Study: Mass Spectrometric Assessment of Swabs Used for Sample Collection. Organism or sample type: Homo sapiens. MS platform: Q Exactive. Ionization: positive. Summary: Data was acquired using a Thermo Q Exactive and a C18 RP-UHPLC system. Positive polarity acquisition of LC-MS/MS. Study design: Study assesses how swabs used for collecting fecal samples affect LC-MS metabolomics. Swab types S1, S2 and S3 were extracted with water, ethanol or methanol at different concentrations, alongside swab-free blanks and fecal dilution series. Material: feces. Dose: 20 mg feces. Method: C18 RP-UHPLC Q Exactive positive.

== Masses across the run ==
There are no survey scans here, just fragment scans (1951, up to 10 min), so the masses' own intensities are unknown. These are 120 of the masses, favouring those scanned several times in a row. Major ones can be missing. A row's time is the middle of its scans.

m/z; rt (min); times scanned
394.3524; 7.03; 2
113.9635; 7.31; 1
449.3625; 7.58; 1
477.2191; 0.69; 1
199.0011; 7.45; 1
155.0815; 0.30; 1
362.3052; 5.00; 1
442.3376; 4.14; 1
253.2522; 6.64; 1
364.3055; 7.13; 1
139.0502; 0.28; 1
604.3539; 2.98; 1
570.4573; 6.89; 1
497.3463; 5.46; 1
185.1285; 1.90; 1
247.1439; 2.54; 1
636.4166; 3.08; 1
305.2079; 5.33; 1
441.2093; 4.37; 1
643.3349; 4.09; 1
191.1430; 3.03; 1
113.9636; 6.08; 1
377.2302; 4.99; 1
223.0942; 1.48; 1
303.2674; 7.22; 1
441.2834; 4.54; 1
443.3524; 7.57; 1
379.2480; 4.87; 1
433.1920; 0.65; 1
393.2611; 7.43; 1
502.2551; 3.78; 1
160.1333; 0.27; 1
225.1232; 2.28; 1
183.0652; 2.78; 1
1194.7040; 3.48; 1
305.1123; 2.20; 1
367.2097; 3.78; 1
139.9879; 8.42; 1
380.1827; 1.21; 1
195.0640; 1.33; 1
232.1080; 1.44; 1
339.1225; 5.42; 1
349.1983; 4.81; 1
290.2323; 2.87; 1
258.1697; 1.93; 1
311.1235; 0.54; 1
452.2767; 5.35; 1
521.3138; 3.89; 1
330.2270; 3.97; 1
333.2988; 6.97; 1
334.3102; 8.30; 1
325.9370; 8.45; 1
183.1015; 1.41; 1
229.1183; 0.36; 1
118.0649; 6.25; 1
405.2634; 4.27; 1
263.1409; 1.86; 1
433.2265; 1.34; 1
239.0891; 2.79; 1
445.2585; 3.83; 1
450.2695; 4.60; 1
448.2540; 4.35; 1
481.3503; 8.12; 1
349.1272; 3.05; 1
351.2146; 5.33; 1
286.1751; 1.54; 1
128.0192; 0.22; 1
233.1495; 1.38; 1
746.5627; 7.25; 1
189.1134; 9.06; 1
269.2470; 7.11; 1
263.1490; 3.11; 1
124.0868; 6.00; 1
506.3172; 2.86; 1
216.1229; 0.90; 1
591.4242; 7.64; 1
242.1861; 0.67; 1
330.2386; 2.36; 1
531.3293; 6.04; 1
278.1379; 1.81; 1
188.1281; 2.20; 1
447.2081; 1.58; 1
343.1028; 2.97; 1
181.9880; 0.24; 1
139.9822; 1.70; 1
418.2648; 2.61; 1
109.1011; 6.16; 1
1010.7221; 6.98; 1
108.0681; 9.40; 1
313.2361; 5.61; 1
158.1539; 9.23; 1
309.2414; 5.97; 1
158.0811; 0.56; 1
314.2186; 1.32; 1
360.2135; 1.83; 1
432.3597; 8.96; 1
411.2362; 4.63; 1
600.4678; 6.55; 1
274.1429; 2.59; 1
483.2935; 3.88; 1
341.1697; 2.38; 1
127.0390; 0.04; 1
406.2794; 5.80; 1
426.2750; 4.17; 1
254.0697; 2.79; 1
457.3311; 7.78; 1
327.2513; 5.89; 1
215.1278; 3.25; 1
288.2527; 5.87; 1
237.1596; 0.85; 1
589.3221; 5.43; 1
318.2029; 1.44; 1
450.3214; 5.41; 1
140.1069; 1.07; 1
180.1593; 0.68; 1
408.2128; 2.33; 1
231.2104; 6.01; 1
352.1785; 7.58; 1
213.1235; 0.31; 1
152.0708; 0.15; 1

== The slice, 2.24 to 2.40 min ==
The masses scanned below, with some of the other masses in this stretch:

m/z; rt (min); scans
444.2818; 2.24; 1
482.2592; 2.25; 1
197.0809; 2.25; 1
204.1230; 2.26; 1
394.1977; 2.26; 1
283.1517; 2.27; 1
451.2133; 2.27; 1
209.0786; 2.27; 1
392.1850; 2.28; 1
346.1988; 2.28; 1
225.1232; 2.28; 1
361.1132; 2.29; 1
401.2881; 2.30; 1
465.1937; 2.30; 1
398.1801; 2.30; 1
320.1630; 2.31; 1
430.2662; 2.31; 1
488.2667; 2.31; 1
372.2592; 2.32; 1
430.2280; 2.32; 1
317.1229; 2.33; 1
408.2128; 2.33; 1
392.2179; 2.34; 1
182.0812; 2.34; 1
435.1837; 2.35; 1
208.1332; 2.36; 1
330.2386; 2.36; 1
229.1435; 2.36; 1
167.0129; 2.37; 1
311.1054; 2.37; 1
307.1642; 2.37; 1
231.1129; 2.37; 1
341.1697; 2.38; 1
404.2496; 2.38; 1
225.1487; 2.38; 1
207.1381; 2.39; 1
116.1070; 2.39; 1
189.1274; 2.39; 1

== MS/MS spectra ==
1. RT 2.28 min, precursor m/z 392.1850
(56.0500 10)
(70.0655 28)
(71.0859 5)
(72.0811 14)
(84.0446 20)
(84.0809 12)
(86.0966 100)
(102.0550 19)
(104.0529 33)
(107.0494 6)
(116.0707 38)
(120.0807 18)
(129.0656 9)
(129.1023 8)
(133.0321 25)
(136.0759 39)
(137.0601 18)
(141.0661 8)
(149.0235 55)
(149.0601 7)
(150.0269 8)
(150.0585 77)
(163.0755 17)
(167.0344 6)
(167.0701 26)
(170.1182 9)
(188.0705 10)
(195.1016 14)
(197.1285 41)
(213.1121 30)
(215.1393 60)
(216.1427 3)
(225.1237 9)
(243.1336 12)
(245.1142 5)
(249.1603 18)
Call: Tentative composition C16H30N3O6S+. (p = 0.78).
Peaks: m/z 56.0500 C3H6N+; m/z 70.0655 C4H8N+; m/z 71.0859 C5H11+; m/z 72.0811 C4H10N+; m/z 84.0446 C4H6NO+; m/z 84.0809 C5H10N+; m/z 86.0966 C5H12N+; m/z 102.0550 C4H8NO2+; m/z 104.0529 C4H10NS+; m/z 107.0494 C7H7O+; m/z 116.0707 C5H10NO2+; m/z 120.0807 C8H10N+; m/z 129.0656 C5H9N2O2+; m/z 129.1023 C6H13N2O+; m/z 133.0321 C5H9O2S+; m/z 136.0759 C8H10NO+; m/z 137.0601 C8H9O2+; m/z 141.0661 C6H9N2O2+; m/z 149.0235 C8H5O3+; m/z 149.0601 C9H9O2+; m/z 150.0585 C5H12NO2S+; m/z 163.0755 C10H11O2+; m/z 167.0344 C8H7O4+; m/z 167.0701 C9H11O3+; m/z 170.1182 C9H16NO2+; m/z 188.0705 C11H10NO2+; m/z 195.1016 C11H15O3+; m/z 197.1285 C10H17N2O2+; m/z 213.1121 C11H17O4+; m/z 215.1393 C10H19N2O3+; m/z 225.1237 C11H17N2O3+; m/z 243.1336 C11H19N2O4+; m/z 245.1142 C10H17N2O5+; m/z 249.1603 C14H21N2O2+

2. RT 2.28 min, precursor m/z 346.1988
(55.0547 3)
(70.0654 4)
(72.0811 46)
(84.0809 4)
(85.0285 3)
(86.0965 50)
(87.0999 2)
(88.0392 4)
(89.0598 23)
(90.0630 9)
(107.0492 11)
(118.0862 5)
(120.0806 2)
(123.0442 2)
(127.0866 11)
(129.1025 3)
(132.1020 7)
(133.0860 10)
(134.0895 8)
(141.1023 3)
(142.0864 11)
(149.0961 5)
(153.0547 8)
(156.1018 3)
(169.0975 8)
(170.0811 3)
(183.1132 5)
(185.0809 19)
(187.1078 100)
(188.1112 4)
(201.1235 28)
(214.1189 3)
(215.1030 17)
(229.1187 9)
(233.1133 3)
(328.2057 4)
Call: Likely formula C15H27N3O6 ([M+H]+, ion C15H28N3O6+). (p = 0.95). Class: Polypeptides.
Peaks: m/z 72.0811 C4H10N+; m/z 84.0809 C5H10N+; m/z 86.0965 C5H12N+; m/z 88.0392 C3H6NO2+; m/z 89.0598 C4H9O2+; m/z 107.0492 C7H7O+; m/z 118.0862 C5H12NO2+; m/z 127.0866 C6H11N2O+; m/z 132.1020 C6H14NO2+; m/z 133.0860 C6H13O3+; m/z 142.0864 C7H12NO2+; m/z 149.0961 C10H13O+; m/z 153.0547 C8H9O3+; m/z 169.0975 C8H13N2O2+; m/z 183.1132 C9H15N2O2+; m/z 185.0809 C9H13O4+; m/z 187.1078 C8H15N2O3+; m/z 201.1235 C9H17N2O3+; m/z 215.1030 C9H15N2O4+; m/z 229.1187 C10H17N2O4+
Possible structures for C15H27N3O6 [M+H]+ (probability): Val-Asp-Ile, CCC(C)C(NC(=O)C(CC(=O)O)NC(=O)C(N)C(C)C)C(=O)O: 0.09; Val-Asp-Leu, CC(C)CC(NC(=O)C(CC(=O)O)NC(=O)C(N)C(C)C)C(=O)O: 0.07; not listed: 0.84

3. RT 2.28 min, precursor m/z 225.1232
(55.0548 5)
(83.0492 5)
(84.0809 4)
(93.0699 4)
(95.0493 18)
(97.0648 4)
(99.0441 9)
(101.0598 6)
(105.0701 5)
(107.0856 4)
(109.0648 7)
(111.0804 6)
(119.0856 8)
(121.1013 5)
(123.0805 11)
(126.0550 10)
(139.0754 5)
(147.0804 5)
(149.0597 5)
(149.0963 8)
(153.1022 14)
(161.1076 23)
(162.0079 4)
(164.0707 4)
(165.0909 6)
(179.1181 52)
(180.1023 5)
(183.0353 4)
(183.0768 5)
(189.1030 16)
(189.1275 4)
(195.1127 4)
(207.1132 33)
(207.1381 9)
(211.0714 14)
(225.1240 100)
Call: Likely formula C11H16N2O3 ([M+H]+, ion C11H17N2O3+). (p = 0.83).
Peaks: m/z 55.0548 C4H7+; m/z 83.0492 C5H7O+; m/z 84.0809 C5H10N+; m/z 93.0699 C7H9+; m/z 95.0493 C6H7O+; m/z 97.0648 C6H9O+; m/z 99.0441 C5H7O2+; m/z 101.0598 C5H9O2+; m/z 105.0701 C8H9+; m/z 107.0856 C8H11+; m/z 109.0648 C7H9O+; m/z 111.0804 C7H11O+; m/z 119.0856 C9H11+; m/z 121.1013 C9H13+; m/z 123.0805 C8H11O+; m/z 126.0550 C6H8NO2+; m/z 139.0754 C8H11O2+; m/z 147.0804 C10H11O+; m/z 149.0597 C9H9O2+; m/z 149.0963 C10H13O+; m/z 153.1022 C8H13N2O+; m/z 161.1076 C10H13N2+; m/z 164.0707 C9H10NO2+; m/z 165.0909 C10H13O2+; m/z 179.1181 C10H15N2O+; m/z 180.1023 C10H14NO2+; m/z 183.0768 C8H11N2O3+; m/z 189.1030 C11H13N2O+; m/z 195.1127 C10H15N2O2+; m/z 207.1132 C11H15N2O2+; m/z 225.1240 C11H17N2O3+ (precursor)

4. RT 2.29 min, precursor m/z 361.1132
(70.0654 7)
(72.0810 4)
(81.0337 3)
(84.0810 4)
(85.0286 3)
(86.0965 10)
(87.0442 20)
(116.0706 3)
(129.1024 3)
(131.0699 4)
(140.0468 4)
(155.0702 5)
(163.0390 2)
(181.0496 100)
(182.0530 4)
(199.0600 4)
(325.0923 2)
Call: Losses from the precursor: C6H12O6 to 181.0496. By mass alone: 87.0442 C4H7O2+, 86.0965 C5H12N+, 70.0654 C4H8N+. Tentative formulas, best first: C16H17N4O6+ 0.09. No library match.

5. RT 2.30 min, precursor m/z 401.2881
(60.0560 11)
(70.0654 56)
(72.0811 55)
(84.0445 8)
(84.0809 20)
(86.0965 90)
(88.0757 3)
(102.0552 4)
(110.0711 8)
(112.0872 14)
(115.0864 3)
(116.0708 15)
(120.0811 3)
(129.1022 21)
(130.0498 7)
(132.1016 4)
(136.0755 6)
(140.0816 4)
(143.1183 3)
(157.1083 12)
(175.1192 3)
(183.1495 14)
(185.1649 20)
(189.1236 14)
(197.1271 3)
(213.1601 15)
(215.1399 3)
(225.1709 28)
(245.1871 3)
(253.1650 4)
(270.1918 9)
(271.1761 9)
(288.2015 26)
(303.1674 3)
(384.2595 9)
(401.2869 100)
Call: [M+H]+ of C18H36N6O4: isoleucylleucylarginine, CCC(C)C(N)C(=O)NC(CC(C)C)C(=O)NC(CCCN=C(N)N)C(=O)O, or an isomer much like it. (p = 0.90). Class: Polypeptides.
Peaks: m/z 70.0654 C4H8N+; m/z 72.0811 C4H10N+; m/z 84.0445 C4H6NO+; m/z 84.0809 C5H10N+; m/z 86.0965 C5H12N+; m/z 102.0552 C4H8NO2+; m/z 110.0711 C5H8N3+; m/z 112.0872 C5H10N3+; m/z 116.0708 C5H10NO2+; m/z 129.1022 C6H13N2O+; m/z 130.0498 C5H8NO3+; m/z 132.1016 C6H14NO2+; m/z 136.0755 C8H10NO+; m/z 140.0816 C6H10N3O+; m/z 157.1083 C6H13N4O+; m/z 183.1495 C10H19N2O+; m/z 185.1649 C10H21N2O+; m/z 189.1236 C8H17N2O3+; m/z 213.1601 C11H21N2O2+; m/z 225.1709 C11H21N4O+; m/z 253.1650 C12H21N4O2+; m/z 270.1918 C12H24N5O2+; m/z 271.1761 C12H23N4O3+; m/z 288.2015 C12H26N5O3+; m/z 384.2595 C18H34N5O4+; m/z 401.2869 C18H37N6O4+ (precursor)

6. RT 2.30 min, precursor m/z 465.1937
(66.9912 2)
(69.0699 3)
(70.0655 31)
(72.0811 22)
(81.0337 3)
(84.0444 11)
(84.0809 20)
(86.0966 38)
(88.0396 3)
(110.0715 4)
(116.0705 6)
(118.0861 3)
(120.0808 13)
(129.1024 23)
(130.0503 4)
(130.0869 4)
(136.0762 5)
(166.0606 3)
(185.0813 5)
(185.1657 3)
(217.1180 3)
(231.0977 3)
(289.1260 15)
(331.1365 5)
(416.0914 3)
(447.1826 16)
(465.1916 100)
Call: Losses from the precursor: H2O to 447.1826. By mass alone: 136.0762 C8H10NO+, 130.0869 C6H12NO2+, 130.0503 C5H8NO3+, 129.1024 C6H13N2O+, 120.0808 C8H10N+, 118.0861 C5H12NO2+, 116.0705 C5H10NO2+, 88.0396 C3H6NO2+, 86.0966 C5H12N+, 84.0809 C5H10N+, 84.0444 C4H6NO+, 81.0337 C5H5O+, 72.0811 C4H10N+, 70.0655 C4H8N+, 69.0699 C5H9+. Possible markers: 120.0808 (phenylalanine immonium), 86.0966 (leucine or isoleucine immonium), 84.0809 (lysine or pipecolate immonium). Tentative formulas, best first: C16H29N6O10+ 0.27. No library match.

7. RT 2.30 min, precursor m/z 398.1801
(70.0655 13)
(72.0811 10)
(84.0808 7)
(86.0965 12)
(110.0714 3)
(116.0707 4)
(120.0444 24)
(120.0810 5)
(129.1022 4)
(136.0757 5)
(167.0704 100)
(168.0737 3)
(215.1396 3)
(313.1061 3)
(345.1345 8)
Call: The ion is C19H28NO8+. (p = 0.95).
Peaks: m/z 167.0704 C9H11O3+; m/z 345.1345 C19H21O6+

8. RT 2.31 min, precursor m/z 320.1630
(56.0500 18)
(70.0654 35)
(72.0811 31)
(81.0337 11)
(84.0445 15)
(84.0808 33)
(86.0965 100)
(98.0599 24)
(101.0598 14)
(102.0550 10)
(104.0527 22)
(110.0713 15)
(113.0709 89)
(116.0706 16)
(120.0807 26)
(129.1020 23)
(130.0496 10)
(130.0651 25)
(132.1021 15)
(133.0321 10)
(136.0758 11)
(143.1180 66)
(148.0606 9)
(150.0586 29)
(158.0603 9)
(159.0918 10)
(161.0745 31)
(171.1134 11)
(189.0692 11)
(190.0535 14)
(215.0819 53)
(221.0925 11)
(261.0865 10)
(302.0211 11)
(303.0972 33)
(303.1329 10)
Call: Likely formula C13H25N3O4S ([M+H]+, ion C13H26N3O4S+). (p = 0.94). Class: Carboxylic acids and derivatives.
Peaks: m/z 56.0500 C3H6N+; m/z 70.0654 C4H8N+; m/z 72.0811 C4H10N+; m/z 81.0337 C5H5O+; m/z 84.0445 C4H6NO+; m/z 84.0808 C5H10N+; m/z 86.0965 C5H12N+; m/z 98.0599 C5H8NO+; m/z 101.0598 C5H9O2+; m/z 102.0550 C4H8NO2+; m/z 104.0527 C4H10NS+; m/z 110.0713 C5H8N3+; m/z 113.0709 C5H9N2O+; m/z 116.0706 C5H10NO2+; m/z 120.0807 C8H10N+; m/z 129.1020 C6H13N2O+; m/z 130.0496 C5H8NO3+; m/z 130.0651 C9H8N+; m/z 132.1021 C6H14NO2+; m/z 133.0321 C5H9O2S+; m/z 136.0758 C8H10NO+; m/z 143.1180 C7H15N2O+; m/z 148.0606 C5H10NO4+; m/z 150.0586 C5H12NO2S+; m/z 158.0603 C10H8NO+; m/z 159.0918 C10H11N2+; m/z 161.0745 C6H13N2OS+; m/z 171.1134 C8H15N2O2+; m/z 189.0692 C7H13N2O2S+; m/z 190.0535 C7H12NO3S+

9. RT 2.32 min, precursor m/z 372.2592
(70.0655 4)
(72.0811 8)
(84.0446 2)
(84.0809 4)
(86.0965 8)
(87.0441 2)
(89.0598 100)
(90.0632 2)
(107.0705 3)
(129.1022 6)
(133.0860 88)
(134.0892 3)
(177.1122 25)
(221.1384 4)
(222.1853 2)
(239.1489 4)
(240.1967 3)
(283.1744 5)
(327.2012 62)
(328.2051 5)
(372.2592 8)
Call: Likely formula C16H34O8 ([M+NH4]+, ion C16H38NO8+). (p = 0.86). Class: Organooxygen compounds.
Peaks: m/z 89.0598 C4H9O2+; m/z 133.0860 C6H13O3+; m/z 177.1122 C8H17O4+; m/z 239.1489 C10H23O6+; m/z 283.1744 C12H27O7+; m/z 327.2012 C14H31O8+; m/z 372.2592 C16H38NO8+ (precursor)

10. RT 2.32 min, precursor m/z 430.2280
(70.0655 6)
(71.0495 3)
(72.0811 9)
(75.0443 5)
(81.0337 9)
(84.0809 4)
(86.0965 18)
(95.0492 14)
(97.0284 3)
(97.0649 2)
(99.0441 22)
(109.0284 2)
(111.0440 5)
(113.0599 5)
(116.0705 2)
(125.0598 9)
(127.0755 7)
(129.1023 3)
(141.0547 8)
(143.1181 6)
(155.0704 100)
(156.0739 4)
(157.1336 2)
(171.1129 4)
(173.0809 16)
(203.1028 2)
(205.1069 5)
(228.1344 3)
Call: Likely formula C17H32O11 ([M+NH4]+, ion C17H36NO11+). (p = 0.94). Class: Organooxygen compounds.
Peaks: m/z 75.0443 C3H7O2+; m/z 81.0337 C5H5O+; m/z 95.0492 C6H7O+; m/z 99.0441 C5H7O2+; m/z 111.0440 C6H7O2+; m/z 113.0599 C6H9O2+; m/z 125.0598 C7H9O2+; m/z 127.0755 C7H11O2+; m/z 141.0547 C7H9O3+; m/z 155.0704 C8H11O3+; m/z 173.0809 C8H13O4+; m/z 205.1069 C9H17O5+

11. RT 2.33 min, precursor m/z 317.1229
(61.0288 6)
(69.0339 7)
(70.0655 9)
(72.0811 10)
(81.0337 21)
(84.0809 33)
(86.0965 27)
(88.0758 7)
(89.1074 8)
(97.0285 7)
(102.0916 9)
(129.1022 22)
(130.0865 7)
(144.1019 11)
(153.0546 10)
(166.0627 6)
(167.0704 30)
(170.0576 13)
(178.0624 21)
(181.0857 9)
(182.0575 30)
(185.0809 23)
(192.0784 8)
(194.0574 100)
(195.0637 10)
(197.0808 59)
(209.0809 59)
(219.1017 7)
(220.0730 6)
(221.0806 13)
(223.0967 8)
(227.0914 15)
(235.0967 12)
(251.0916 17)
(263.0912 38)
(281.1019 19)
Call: Losses from the precursor: 2 H2O to 281.1019, 3 H2O to 263.0912, C5H8O4 to 185.0809. By mass alone: 130.0865 C6H12NO2+, 102.0916 C5H12NO+, 89.1074 C4H13N2+, 88.0758 C4H10NO+, 86.0965 C5H12N+, 84.0809 C5H10N+, 81.0337 C5H5O+, 72.0811 C4H10N+, 70.0655 C4H8N+, 69.0339 C4H5O+, 61.0288 C2H5O2+. Possible markers: 86.0965 (leucine or isoleucine immonium), 84.0809 (lysine or pipecolate immonium). No formula scored well. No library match.

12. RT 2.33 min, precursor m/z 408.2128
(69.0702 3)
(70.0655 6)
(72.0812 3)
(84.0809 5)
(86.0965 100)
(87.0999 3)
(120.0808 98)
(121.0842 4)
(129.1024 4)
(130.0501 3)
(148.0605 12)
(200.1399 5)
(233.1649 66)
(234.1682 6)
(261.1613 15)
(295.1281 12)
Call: Likely formula C20H29N3O6 ([M+H]+, ion C20H30N3O6+). (p = 1.00). Class: Polypeptides.
Peaks: m/z 70.0655 C4H8N+; m/z 84.0809 C5H10N+; m/z 86.0965 C5H12N+; m/z 120.0808 C8H10N+; m/z 148.0605 C5H10NO4+; m/z 200.1399 C9H18N3O2+; m/z 233.1649 C14H21N2O+; m/z 261.1613 C15H21N2O2+; m/z 295.1281 C14H19N2O5+
Possible structures for C20H29N3O6 [M+H]+ (probability): Leu-Phe-Glu, CC(C)CC(N)C(=O)NC(Cc1ccccc1)C(=O)NC(CCC(=O)O)C(=O)O: 0.28; Ile-Phe-Glu, CCC(C)C(N)C(=O)NC(Cc1ccccc1)C(=O)NC(CCC(=O)O)C(=O)O: 0.17; not listed: 0.55

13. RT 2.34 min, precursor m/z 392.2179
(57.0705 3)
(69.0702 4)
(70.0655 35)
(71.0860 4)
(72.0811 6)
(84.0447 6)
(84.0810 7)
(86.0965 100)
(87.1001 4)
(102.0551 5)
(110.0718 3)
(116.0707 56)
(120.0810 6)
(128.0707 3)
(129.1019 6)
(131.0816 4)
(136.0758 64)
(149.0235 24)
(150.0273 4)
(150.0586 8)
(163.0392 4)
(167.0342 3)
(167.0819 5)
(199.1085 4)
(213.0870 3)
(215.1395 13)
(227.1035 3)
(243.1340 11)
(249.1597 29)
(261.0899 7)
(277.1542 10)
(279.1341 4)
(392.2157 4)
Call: Tentatively Leu-Tyr-Pro, CC(C)CC(N)C(=O)NC(Cc1ccc(O)cc1)C(=O)N1CCCC1C(=O)O or a related isomer (C20H29N3O5, [M+H]+). (p = 0.52). Class: Carboxylic acids and derivatives.
Peaks: m/z 69.0702 C5H9+; m/z 70.0655 C4H8N+; m/z 72.0811 C4H10N+; m/z 84.0447 C4H6NO+; m/z 84.0810 C5H10N+; m/z 86.0965 C5H12N+; m/z 102.0551 C4H8NO2+; m/z 116.0707 C5H10NO2+; m/z 120.0810 C8H10N+; m/z 129.1019 C6H13N2O+; m/z 131.0816 C5H11N2O2+; m/z 136.0758 C8H10NO+; m/z 149.0235 C8H5O3+; m/z 167.0819 C8H11N2O2+; m/z 215.1395 C10H19N2O3+; m/z 243.1340 C11H19N2O4+; m/z 249.1597 C14H21N2O2+; m/z 277.1542 C15H21N2O3+; m/z 279.1341 C14H19N2O4+; m/z 392.2157 C20H30N3O5+ (precursor)

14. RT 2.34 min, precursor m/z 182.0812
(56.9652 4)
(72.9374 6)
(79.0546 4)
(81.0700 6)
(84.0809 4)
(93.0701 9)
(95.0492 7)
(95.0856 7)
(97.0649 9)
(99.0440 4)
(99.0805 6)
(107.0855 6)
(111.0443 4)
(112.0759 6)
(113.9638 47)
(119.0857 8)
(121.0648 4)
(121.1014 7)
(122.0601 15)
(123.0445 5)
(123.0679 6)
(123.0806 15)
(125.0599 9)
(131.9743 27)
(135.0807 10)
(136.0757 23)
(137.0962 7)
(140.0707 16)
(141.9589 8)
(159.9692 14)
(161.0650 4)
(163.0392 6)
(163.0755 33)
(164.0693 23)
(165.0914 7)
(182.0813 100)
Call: Likely formula C9H11NO3 ([M+H]+, ion C9H12NO3+).

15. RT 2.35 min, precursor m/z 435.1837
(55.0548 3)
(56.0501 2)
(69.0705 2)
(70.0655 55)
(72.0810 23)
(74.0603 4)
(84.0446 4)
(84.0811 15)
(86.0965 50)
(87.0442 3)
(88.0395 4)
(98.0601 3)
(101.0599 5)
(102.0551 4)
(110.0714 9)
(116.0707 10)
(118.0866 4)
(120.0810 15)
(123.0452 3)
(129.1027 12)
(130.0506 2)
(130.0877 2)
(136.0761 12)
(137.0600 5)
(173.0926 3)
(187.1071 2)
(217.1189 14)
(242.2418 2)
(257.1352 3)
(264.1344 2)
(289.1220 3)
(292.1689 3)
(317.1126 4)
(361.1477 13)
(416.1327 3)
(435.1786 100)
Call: Comes out with scan 10, and together they fit one molecule, C17H32O11, as [M+NH4]+ there and [M+Na]+ here. From this scan alone: By mass alone: 136.0761 C8H10NO+, 129.1027 C6H13N2O+, 120.0810 C8H10N+, 118.0866 C5H12NO2+, 116.0707 C5H10NO2+, 102.0551 C4H8NO2+, 101.0599 C5H9O2+, 88.0395 C3H6NO2+, 87.0442 C4H7O2+, 86.0965 C5H12N+, 84.0811 C5H10N+, 84.0446 C4H6NO+, 74.0603 C3H8NO+, 72.0810 C4H10N+, 70.0655 C4H8N+. Possible markers: 136.0761 (tyrosine immonium), 120.0810 (phenylalanine immonium), 86.0965 (leucine or isoleucine immonium). Tentative formulas, best first: C15H27N6O9+ 0.09. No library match.

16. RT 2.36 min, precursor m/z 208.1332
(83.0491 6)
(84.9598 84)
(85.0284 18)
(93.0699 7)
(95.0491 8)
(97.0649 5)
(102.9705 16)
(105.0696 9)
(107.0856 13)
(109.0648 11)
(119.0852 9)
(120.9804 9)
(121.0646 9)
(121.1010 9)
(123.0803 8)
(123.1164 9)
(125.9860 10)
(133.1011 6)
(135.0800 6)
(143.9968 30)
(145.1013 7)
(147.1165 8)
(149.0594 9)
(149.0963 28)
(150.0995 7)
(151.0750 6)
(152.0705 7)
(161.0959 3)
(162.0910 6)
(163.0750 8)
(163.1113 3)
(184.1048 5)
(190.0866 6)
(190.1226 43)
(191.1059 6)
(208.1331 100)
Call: The ion is C12H18NO2+. (p = 0.92).
Peaks: m/z 83.0491 C5H7O+; m/z 85.0284 C4H5O2+; m/z 93.0699 C7H9+; m/z 95.0491 C6H7O+; m/z 97.0649 C6H9O+; m/z 105.0696 C8H9+; m/z 107.0856 C8H11+; m/z 109.0648 C7H9O+; m/z 119.0852 C9H11+; m/z 121.0646 C8H9O+; m/z 121.1010 C9H13+; m/z 123.0803 C8H11O+; m/z 123.1164 C9H15+; m/z 133.1011 C10H13+; m/z 135.0800 C9H11O+; m/z 145.1013 C11H13+; m/z 147.1165 C11H15+; m/z 149.0594 C9H9O2+; m/z 149.0963 C10H13O+; m/z 151.0750 C9H11O2+; m/z 152.0705 C8H10NO2+; m/z 161.0959 C11H13O+; m/z 162.0910 C10H12NO+; m/z 163.0750 C10H11O2+; m/z 163.1113 C11H15O+; m/z 190.1226 C12H16NO+; m/z 191.1059 C12H15O2+; m/z 208.1331 C12H18NO2+ (precursor)

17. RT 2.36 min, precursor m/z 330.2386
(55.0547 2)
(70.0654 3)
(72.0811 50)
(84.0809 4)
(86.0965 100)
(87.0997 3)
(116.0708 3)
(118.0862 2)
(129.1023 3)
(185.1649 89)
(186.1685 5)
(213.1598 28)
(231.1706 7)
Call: Likely formula C16H31N3O4 ([M+H]+, ion C16H32N3O4+). (p = 1.00). Class: Polypeptides.
Peaks: m/z 72.0811 C4H10N+; m/z 86.0965 C5H12N+; m/z 185.1649 C10H21N2O+; m/z 213.1598 C11H21N2O2+; m/z 231.1706 C11H23N2O3+
Possible structures for C16H31N3O4 [M+H]+ (probability): Leu-Val-Val, CC(C)CC(N)C(=O)NC(C(=O)NC(C(=O)O)C(C)C)C(C)C: 0.11; Ile-Val-Val, CCC(C)C(N)C(=O)NC(C(=O)NC(C(=O)O)C(C)C)C(C)C: 0.05; Val-Ile-Val, CCC(C)C(NC(=O)C(N)C(C)C)C(=O)NC(C(=O)O)C(C)C: 0.05; Val-Leu-Val, CC(C)CC(NC(=O)C(N)C(C)C)C(=O)NC(C(=O)O)C(C)C: 0.03; not listed: 0.76

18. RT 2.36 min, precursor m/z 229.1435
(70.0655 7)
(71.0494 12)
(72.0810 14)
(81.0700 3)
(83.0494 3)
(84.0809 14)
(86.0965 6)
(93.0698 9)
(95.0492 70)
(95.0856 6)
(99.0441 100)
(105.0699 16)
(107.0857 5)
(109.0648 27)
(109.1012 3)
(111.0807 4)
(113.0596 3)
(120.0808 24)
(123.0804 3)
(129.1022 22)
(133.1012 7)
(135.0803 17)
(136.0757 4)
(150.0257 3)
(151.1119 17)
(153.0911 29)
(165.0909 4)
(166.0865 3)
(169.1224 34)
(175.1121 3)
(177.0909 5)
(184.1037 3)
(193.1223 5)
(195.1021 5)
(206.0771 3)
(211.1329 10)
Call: Losses from the precursor: C2H4O2 to 169.1224. By mass alone: 151.1119 C10H15O+, 120.0808 C8H10N+, 107.0857 C8H11+, 95.0856 C7H11+, 93.0698 C7H9+, 86.0965 C5H12N+, 84.0809 C5H10N+, 72.0810 C4H10N+, 71.0494 C4H7O+, 70.0655 C4H8N+. Possible markers: 120.0808 (phenylalanine immonium). No formula scored well. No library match.

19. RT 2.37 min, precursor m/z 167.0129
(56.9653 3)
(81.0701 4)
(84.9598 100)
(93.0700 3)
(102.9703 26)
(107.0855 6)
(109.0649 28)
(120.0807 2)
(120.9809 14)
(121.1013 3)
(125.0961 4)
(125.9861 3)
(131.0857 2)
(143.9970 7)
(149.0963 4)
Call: Likely calcium adduct ion: CaC5H7N2O2+. (p = 0.54)

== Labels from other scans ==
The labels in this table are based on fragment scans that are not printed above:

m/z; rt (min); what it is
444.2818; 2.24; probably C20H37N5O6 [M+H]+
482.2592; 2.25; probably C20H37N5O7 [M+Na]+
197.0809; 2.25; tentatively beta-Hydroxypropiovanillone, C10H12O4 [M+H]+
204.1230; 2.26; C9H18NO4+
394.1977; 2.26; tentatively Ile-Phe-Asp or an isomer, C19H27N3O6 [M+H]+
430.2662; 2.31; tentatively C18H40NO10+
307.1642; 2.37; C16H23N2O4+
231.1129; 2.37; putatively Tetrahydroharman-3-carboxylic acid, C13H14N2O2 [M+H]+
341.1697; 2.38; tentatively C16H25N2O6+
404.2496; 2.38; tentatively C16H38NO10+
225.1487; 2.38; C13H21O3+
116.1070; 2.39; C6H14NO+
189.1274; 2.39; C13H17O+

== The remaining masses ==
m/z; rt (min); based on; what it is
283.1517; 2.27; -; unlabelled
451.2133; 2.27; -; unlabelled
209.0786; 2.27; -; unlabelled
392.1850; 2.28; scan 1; tentatively C16H30N3O6S+
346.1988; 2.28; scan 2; probably C15H27N3O6 [M+H]+
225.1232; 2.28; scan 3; probably C11H16N2O3 [M+H]+
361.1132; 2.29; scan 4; unlabelled
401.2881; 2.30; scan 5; isoleucylleucylarginine or an isomer, C18H36N6O4 [M+H]+
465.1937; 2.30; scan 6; unlabelled
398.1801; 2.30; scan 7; C19H28NO8+
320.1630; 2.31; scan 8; probably C13H25N3O4S [M+H]+
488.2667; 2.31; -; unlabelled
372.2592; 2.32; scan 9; probably C16H34O8 [M+NH4]+, in a PEG-type series, so probably a contaminant
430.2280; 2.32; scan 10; probably C17H32O11 [M+NH4]+
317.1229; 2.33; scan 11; unlabelled
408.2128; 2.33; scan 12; probably C20H29N3O6 [M+H]+
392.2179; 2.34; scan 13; tentatively Leu-Tyr-Pro or an isomer, C20H29N3O5 [M+H]+
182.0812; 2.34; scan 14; probably C9H11NO3 [M+H]+
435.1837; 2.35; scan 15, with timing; probably [M+Na]+ of the molecule that gives 430.2280 (C17H32O11)
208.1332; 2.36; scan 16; C12H18NO2+
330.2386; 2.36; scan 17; probably C16H31N3O4 [M+H]+
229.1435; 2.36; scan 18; unlabelled
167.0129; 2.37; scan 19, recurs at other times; probably a calcium adduct ion (perhaps background, or a peak's tail)
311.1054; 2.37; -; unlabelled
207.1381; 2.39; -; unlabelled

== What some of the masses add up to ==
- At 2.32 min, 2 masses probably come from one molecule, C17H32O11: 430.2280 [M+NH4]+ and 435.1837 [M+Na]+.